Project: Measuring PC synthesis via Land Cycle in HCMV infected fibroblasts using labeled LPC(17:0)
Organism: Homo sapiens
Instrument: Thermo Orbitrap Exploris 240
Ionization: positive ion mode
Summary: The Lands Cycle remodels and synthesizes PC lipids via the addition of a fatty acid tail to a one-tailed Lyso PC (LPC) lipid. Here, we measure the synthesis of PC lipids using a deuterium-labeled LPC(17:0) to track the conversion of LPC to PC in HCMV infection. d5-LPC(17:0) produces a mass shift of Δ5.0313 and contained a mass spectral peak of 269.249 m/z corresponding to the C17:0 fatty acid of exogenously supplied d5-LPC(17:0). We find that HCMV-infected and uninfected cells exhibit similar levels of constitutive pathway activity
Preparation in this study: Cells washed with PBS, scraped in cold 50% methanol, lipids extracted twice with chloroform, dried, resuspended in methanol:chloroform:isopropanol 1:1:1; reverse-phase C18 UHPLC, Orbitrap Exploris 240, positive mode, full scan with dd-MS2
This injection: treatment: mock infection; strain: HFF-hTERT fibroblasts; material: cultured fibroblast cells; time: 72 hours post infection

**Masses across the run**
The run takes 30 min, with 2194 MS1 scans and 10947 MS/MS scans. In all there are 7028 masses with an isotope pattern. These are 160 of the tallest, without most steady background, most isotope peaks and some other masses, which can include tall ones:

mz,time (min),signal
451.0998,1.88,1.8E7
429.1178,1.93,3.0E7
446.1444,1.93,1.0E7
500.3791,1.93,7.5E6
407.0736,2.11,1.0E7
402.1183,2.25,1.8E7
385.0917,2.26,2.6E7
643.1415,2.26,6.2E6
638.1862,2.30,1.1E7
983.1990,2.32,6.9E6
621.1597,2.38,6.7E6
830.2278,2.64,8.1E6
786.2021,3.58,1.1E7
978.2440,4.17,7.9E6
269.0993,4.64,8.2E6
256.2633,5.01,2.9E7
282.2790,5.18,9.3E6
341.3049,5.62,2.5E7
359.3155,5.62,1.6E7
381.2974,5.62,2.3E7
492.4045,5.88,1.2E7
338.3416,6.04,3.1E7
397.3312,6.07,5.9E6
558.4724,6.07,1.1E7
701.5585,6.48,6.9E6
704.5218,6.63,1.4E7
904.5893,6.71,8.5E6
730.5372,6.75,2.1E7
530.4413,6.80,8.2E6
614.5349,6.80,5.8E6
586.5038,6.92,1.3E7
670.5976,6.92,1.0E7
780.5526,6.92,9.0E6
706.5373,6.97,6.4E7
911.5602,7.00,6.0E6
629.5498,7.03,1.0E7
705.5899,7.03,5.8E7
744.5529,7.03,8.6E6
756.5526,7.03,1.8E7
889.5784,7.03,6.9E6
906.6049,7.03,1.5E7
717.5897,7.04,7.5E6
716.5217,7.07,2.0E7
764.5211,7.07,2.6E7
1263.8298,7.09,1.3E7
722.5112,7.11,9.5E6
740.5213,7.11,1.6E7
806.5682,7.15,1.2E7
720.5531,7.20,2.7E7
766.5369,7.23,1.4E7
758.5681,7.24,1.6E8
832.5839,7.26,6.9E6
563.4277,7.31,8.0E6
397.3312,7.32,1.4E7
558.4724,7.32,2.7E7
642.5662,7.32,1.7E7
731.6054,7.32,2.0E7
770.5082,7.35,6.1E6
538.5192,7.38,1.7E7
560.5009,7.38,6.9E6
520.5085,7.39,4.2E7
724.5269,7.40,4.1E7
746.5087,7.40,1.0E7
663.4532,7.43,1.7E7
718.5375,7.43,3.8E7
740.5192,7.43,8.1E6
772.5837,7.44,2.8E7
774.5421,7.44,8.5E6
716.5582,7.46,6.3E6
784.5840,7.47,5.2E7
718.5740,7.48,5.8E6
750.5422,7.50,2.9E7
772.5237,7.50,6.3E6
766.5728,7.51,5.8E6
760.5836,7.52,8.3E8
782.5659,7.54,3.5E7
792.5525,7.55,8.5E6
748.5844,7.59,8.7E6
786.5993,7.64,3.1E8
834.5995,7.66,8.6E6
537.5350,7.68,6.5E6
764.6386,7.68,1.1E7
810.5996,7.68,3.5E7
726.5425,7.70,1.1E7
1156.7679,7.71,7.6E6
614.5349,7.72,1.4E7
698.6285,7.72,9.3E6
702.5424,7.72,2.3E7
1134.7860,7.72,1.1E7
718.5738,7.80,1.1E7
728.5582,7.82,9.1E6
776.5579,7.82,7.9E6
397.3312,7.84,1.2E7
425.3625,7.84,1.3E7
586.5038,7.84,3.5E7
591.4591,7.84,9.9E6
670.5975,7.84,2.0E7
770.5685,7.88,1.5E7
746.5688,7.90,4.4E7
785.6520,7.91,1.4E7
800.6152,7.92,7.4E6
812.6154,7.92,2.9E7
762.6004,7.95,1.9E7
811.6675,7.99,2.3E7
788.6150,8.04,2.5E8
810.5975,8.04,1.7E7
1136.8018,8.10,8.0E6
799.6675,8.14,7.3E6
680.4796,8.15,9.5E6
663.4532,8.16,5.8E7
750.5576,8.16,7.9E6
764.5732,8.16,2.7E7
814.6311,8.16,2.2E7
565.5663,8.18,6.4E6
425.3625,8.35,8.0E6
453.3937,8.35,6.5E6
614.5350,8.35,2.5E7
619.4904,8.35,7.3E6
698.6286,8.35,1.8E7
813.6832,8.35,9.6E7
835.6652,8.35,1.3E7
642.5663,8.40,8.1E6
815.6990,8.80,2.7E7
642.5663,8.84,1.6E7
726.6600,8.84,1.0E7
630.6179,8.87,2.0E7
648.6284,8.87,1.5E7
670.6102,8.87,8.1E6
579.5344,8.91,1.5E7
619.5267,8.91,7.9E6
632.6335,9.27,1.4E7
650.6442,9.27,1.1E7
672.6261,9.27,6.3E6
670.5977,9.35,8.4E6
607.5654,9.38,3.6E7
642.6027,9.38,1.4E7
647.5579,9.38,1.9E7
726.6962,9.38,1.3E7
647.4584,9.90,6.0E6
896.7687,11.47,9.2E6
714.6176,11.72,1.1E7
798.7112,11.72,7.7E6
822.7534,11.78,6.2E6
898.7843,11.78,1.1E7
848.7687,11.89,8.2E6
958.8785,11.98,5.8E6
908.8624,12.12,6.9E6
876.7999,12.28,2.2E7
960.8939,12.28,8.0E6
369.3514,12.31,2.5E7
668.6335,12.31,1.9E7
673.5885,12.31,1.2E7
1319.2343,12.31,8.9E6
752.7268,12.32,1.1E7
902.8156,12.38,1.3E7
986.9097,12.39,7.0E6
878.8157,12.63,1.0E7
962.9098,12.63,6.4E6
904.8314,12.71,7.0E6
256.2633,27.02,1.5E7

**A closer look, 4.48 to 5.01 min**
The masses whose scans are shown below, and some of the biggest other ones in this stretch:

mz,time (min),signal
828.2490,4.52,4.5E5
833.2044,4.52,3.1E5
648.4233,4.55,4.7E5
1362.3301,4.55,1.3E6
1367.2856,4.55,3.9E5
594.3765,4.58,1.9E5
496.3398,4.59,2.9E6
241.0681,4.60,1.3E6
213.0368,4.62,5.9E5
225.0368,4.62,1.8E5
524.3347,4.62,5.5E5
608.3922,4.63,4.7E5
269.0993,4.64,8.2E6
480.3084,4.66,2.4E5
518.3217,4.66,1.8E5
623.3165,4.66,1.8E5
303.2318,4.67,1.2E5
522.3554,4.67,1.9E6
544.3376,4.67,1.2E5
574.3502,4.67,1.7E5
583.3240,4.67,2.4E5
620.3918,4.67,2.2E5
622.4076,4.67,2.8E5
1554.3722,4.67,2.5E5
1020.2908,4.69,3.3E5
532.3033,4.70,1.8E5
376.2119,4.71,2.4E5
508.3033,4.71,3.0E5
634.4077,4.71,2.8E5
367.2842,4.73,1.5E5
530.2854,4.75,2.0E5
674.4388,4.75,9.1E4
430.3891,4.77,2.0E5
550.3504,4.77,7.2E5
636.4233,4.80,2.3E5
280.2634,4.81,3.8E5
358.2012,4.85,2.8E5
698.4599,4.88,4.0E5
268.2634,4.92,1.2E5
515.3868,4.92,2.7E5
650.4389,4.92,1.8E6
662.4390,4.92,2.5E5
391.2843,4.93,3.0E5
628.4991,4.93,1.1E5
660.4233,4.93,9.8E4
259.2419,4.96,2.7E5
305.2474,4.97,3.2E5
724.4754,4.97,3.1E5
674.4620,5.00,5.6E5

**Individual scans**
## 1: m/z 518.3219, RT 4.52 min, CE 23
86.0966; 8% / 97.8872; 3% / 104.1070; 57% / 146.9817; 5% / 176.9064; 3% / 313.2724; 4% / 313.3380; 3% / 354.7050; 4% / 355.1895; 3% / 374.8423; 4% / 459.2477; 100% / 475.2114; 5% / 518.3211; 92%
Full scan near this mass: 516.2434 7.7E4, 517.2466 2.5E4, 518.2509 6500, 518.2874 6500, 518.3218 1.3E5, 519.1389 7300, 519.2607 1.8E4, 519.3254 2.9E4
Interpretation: C24H50NO7P, seen as [M+Na]+: LPC 16:0.
Annotated peaks:
- 518.3211: C24H50NNaO7P+ (precursor)
- 459.2477: C21H41NaO7P+ (C3H9N lost)
- 146.9817: C2H5NaO4P+
- 104.1070: C5H14NO+
- 86.0966: C5H12N+

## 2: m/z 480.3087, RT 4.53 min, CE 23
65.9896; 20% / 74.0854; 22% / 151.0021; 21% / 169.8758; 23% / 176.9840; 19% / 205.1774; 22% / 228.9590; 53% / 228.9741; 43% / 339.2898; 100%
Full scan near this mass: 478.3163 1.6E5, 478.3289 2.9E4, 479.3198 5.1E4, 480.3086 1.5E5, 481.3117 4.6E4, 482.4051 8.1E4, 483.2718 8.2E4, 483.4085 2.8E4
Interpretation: [M+H]+ of LPE 18:1, C23H46NO7P (rule-based lipid annotation).
Annotated peaks:
- 339.2898: C21H39O3+ (C2H8NO4P lost)

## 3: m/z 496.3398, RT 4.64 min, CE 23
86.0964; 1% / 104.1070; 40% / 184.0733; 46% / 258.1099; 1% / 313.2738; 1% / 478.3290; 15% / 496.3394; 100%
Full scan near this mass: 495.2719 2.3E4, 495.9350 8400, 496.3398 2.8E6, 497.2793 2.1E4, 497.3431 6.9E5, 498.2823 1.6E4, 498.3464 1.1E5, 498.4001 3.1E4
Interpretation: Comes out with scan 1, and the two masses fit one molecule, C24H50NO7P, as [M+Na]+ there and [M+H]+ here. lysophosphatidylcholine; LPC 16:0; C24H50NO7P; [M+H]+.
Annotated peaks:
- 496.3394: C24H51NO7P+ (precursor)
- 478.3290: C24H49NO6P+ (H2O lost)
- 184.0733: C5H15NO4P+
- 104.1070: C5H14NO+

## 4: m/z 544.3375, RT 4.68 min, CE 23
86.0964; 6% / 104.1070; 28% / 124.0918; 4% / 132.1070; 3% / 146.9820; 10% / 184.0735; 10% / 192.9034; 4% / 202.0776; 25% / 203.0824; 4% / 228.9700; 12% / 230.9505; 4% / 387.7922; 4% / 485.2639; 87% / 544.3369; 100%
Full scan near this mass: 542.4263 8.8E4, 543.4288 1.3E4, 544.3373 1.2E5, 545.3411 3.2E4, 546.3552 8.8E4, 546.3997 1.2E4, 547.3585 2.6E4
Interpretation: Ion C26H52NNaO7P+, likely [M+Na]+ of C26H52NO7P; structure open.
Annotated peaks:
- 544.3369: C26H52NNaO7P+ (precursor)
- 485.2639: C23H43NaO7P+ (C3H9N lost)
- 146.9820: C2H5NaO4P+
- 104.1070: C5H14NO+
- 86.0964: C5H12N+

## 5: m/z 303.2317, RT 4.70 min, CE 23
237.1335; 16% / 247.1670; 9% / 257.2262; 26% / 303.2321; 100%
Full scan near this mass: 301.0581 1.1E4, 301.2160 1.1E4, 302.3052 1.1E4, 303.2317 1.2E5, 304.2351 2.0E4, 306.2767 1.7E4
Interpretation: Ion C20H31O2+, likely [M+H]+ of C20H30O2; structure open. Class: Prenol lipids.
Structure candidates for C20H30O2 [M+H]+, most likely first:
- (5xi,9xi,13alpha)-Pimara-7,15-dien-18-oic acid, C=CC1(C)CCC2C(=CCC3C(C)(C(=O)O)CCCC23C)C1 0.36
- something else 0.64
Annotated peaks:
- 303.2321: C20H31O2+ (precursor)
- 257.2262: C19H29+ (CH2O2 lost)

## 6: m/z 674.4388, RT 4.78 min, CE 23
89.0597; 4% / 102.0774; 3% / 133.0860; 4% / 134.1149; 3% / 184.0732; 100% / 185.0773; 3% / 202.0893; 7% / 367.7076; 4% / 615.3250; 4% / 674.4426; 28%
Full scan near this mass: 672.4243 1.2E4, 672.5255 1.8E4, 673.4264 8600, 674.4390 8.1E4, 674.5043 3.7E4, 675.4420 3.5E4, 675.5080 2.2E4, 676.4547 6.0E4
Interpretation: Tentatively the lipid PS 29:1 (C35H66NO10P, [M+H-H2O]+).
Annotated peaks:
- 674.4426: C35H65NO9P+ (precursor)
- 184.0732: C5H15NO4P+

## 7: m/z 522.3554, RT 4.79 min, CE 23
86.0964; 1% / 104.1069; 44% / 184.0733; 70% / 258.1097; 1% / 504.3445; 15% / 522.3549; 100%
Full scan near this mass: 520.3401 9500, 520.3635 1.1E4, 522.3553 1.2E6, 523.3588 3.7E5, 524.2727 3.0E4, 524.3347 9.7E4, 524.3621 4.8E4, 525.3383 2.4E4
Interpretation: Elutes with scan 4, and together they fit one molecule, C26H52NO7P, as [M+Na]+ there and [M+H]+ here. Level 3: LPC 18:1 | C26H52NO7P | [M+H]+.
Annotated peaks:
- 522.3549: C26H53NO7P+ (precursor)
- 504.3445: C26H51NO6P+ (H2O lost)
- 184.0733: C5H15NO4P+
- 104.1069: C5H14NO+

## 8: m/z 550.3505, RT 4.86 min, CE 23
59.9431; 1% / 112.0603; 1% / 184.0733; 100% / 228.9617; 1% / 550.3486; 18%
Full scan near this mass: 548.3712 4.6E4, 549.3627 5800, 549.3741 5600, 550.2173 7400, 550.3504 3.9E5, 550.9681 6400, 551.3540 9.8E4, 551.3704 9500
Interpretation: Tentatively the lipid PC 19:1 (C27H52NO8P, [M+H]+).
Annotated peaks:
- 550.3486: C27H53NO8P+ (precursor)
- 184.0733: C5H15NO4P+

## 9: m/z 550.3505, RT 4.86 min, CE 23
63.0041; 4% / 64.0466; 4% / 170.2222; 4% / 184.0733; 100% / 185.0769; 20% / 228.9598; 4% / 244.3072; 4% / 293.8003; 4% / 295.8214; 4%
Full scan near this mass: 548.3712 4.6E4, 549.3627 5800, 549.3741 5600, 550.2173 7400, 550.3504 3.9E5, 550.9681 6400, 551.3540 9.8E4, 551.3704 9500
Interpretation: Tentatively the lipid PC 19:1 (C27H52NO8P, [M+H]+). This scan alone may not settle the call.
Annotated peaks:
- 184.0733: C5H15NO4P+

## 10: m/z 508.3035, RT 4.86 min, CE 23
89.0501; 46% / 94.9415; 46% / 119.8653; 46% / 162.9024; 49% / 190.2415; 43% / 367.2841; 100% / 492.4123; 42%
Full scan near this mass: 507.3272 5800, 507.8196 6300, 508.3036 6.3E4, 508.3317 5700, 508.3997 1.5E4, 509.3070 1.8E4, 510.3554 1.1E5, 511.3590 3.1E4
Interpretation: Best ion formula, uncertain: C24H47NO8P+.

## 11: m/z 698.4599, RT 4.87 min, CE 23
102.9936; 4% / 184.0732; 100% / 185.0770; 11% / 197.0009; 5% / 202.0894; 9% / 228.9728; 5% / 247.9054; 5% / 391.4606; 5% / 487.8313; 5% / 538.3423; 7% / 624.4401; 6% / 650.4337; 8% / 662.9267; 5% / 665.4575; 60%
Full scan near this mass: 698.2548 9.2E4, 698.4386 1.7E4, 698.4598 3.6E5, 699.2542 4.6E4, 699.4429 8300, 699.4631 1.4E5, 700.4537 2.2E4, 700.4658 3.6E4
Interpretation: Best ion formula, uncertain: C34H69NO11P+. Another ion of the same compound would help confirm this.
Annotated peaks:
- 184.0732: C5H15NO4P+

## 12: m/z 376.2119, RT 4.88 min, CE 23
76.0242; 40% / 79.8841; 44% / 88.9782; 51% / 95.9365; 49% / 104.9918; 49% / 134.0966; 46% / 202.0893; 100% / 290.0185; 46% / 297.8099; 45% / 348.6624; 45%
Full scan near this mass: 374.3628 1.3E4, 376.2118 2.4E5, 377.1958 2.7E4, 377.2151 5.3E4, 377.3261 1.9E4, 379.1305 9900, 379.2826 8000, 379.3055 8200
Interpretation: Best ion formula, uncertain: C21H30NO5+. This scan alone may not settle the call. Some main peaks are unassigned, so the spectrum may be mixed.

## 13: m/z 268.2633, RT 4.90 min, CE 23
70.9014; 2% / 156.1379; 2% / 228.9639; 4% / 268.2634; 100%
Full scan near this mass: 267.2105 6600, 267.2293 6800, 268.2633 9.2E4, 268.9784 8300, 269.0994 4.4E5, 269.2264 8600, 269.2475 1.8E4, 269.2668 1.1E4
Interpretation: Best ion formula, uncertain: C17H34NO+. This scan alone may not settle the call.

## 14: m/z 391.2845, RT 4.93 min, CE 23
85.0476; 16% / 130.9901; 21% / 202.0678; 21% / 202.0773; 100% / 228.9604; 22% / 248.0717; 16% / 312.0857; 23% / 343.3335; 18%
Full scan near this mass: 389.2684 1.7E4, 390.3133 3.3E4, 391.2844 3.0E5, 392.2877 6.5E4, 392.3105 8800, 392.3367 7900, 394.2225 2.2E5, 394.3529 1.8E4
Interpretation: Best ion formula, uncertain: C24H39O4+. This scan alone may not settle the call. Some main peaks are unassigned, so the spectrum may be mixed.

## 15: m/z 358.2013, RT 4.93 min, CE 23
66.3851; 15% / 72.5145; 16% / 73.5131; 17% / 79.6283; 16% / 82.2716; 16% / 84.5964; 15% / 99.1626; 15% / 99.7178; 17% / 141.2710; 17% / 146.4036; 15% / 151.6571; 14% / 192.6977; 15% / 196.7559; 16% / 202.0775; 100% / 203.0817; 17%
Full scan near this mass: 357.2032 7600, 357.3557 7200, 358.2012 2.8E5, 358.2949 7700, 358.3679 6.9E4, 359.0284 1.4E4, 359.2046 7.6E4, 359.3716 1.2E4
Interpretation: Best ion formula, uncertain: C21H28NO4+. This scan alone may not settle the call. Some main peaks are unassigned, so the spectrum may be mixed.

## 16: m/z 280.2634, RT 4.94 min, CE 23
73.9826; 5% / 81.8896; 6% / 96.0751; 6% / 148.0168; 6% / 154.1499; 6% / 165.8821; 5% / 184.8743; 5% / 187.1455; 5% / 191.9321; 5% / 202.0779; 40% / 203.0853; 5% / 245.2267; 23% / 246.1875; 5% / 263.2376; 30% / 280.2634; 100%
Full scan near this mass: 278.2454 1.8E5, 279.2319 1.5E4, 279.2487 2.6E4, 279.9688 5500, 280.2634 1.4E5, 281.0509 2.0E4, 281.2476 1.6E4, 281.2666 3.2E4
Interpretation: Best ion formula, uncertain: C18H34NO+.

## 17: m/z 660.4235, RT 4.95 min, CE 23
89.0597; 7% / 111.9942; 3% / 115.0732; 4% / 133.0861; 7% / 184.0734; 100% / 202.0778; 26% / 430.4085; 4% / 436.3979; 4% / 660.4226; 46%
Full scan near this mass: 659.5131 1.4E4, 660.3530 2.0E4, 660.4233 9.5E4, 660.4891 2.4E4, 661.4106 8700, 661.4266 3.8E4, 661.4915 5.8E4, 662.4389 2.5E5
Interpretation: Tentatively the lipid PS O-28:3 (C34H62NO9P, [M+H]+). This scan alone may not settle the call.
Annotated peaks:
- 660.4226: C34H63NO9P+ (precursor)
- 184.0734: C5H15NO4P+

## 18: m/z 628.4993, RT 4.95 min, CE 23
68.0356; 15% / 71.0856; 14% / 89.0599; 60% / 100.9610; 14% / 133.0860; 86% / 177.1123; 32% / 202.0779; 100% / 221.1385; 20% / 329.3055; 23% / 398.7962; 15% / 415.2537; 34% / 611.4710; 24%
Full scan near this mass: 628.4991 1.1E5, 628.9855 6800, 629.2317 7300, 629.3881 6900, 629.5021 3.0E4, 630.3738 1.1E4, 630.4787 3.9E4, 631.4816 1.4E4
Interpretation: Best ion formula, uncertain: C32H70NO10+.
Annotated peaks:
- 611.4710: C32H67O10+ (NH3 lost)
- 415.2537: C18H39O10+
- 329.3055: C20H41O3+
- 221.1385: C10H21O5+
- 177.1123: C8H17O4+
- 133.0860: C6H13O3+
- 89.0599: C4H9O2+
- 71.0856: C5H11+

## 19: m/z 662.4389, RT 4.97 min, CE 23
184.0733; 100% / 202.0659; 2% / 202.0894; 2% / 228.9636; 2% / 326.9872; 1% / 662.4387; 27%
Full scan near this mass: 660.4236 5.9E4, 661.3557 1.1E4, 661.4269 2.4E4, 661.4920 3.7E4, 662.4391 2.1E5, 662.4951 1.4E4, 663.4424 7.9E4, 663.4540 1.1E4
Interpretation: Ion C34H65NO9P+, likely [M+H-H2O]+ of C34H66NO10P; structure open.
Annotated peaks:
- 662.4387: C34H65NO9P+ (precursor)
- 184.0733: C5H15NO4P+

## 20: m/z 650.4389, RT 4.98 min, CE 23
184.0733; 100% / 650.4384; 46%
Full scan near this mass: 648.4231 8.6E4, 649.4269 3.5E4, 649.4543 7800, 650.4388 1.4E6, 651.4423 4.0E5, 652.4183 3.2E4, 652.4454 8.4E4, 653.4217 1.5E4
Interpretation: Tentatively the lipid PC 25:1;O (C33H64NO9P, [M+H]+). This scan alone may not settle the call.
Annotated peaks:
- 650.4384: C33H65NO9P+ (precursor)
- 184.0733: C5H15NO4P+

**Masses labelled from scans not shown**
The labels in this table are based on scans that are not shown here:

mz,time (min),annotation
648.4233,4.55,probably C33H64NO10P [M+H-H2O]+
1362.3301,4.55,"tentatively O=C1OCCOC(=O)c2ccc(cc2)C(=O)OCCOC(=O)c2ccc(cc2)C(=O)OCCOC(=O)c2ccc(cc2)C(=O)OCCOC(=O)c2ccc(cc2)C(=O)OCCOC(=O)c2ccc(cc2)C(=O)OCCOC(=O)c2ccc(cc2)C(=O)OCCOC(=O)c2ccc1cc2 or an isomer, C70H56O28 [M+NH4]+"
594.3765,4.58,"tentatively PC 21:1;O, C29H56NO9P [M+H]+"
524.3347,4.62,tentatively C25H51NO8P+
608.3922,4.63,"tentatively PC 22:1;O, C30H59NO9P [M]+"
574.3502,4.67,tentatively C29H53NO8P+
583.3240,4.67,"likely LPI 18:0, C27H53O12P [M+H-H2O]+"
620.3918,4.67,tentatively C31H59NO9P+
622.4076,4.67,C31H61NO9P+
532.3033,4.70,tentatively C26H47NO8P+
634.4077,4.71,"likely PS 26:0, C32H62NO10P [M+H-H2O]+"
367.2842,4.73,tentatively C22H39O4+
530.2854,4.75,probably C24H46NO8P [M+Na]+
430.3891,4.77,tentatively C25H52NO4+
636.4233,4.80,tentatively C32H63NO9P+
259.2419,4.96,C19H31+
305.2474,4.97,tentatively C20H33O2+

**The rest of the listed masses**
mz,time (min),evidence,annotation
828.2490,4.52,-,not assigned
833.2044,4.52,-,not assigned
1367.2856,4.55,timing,probably [M+Na]+ of the molecule that gives 1362.3301 (C70H56O28)
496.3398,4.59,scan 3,"LPC 16:0, C24H50NO7P [M+H]+"
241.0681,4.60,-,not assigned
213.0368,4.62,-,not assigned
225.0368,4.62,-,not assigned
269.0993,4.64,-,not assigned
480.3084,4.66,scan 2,"LPE 18:1, C23H46NO7P [M+H]+"
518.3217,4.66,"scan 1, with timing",probably [M+Na]+ of the molecule that gives 496.3398 (LPC 16:0)
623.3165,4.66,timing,probably [M+Na]+ of the molecule that gives 583.3240 (likely LPI 18:0)
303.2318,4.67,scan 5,probably C20H30O2 [M+H]+
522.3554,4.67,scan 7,"LPC 18:1, C26H52NO7P [M+H]+"
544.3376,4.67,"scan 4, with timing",probably [M+Na]+ of the molecule that gives 522.3554 (LPC 18:1)
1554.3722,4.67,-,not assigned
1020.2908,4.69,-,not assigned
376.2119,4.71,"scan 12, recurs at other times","tentatively C21H30NO5+ (the spectrum may be mixed) (perhaps background, or a peak's tail)"
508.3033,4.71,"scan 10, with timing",probably [M+H]+ of the molecule that gives 530.2854 (C24H46NO8P)
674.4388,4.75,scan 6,"tentatively PS 29:1, C35H66NO10P [M+H-H2O]+"
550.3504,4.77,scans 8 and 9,"tentatively PC 19:1, C27H52NO8P [M+H]+"
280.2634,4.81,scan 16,tentatively C18H34NO+
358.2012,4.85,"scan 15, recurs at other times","tentatively C21H28NO4+ (the spectrum may be mixed) (perhaps background, or a peak's tail)"
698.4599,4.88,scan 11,tentatively C34H69NO11P+
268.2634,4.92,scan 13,tentatively C17H34NO+
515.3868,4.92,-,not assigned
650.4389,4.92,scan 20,"tentatively PC 25:1;O, C33H64NO9P [M+H]+"
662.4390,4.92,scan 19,probably C34H66NO10P [M+H-H2O]+
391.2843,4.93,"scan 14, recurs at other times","tentatively C24H39O4+ (the spectrum may be mixed) (perhaps background, or a peak's tail)"
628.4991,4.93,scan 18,tentatively C32H70NO10+
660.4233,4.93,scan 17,"tentatively PS O-28:3, C34H62NO9P [M+H]+"
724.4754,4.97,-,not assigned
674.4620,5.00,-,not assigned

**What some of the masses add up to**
- At 4.55 min, 2 masses probably come from one molecule, tentatively O=C1OCCOC(=O)c2ccc(cc2)C(=O)OCCOC(=O)c2ccc(cc2)C(=O)OCCOC(=O)c2ccc(cc2)C(=O)OCCOC(=O)c2ccc(cc2)C(=O)OCCOC(=O)c2ccc(cc2)C(=O)OCCOC(=O)c2ccc(cc2)C(=O)OCCOC(=O)c2ccc1cc2 or an isomer (C70H56O28): 1362.3301 [M+NH4]+ and 1367.2856 [M+Na]+.
- At 4.59 min, 2 masses probably come from one molecule, LPC 16:0 (C24H50NO7P): 496.3398 [M+H]+ and 518.3217 [M+Na]+.
- At 4.67 min, 2 masses probably come from one molecule, LPC 18:1 (C26H52NO7P): 522.3554 [M+H]+ and 544.3376 [M+Na]+.
- At 4.67 min, 2 masses probably come from one molecule, likely LPI 18:0 (C27H53O12P): 583.3240 [M+H-H2O]+ and 623.3165 [M+Na]+.
- At 4.75 min, 2 masses probably come from one molecule, C24H46NO8P: 530.2854 [M+Na]+ and 508.3033 [M+H]+.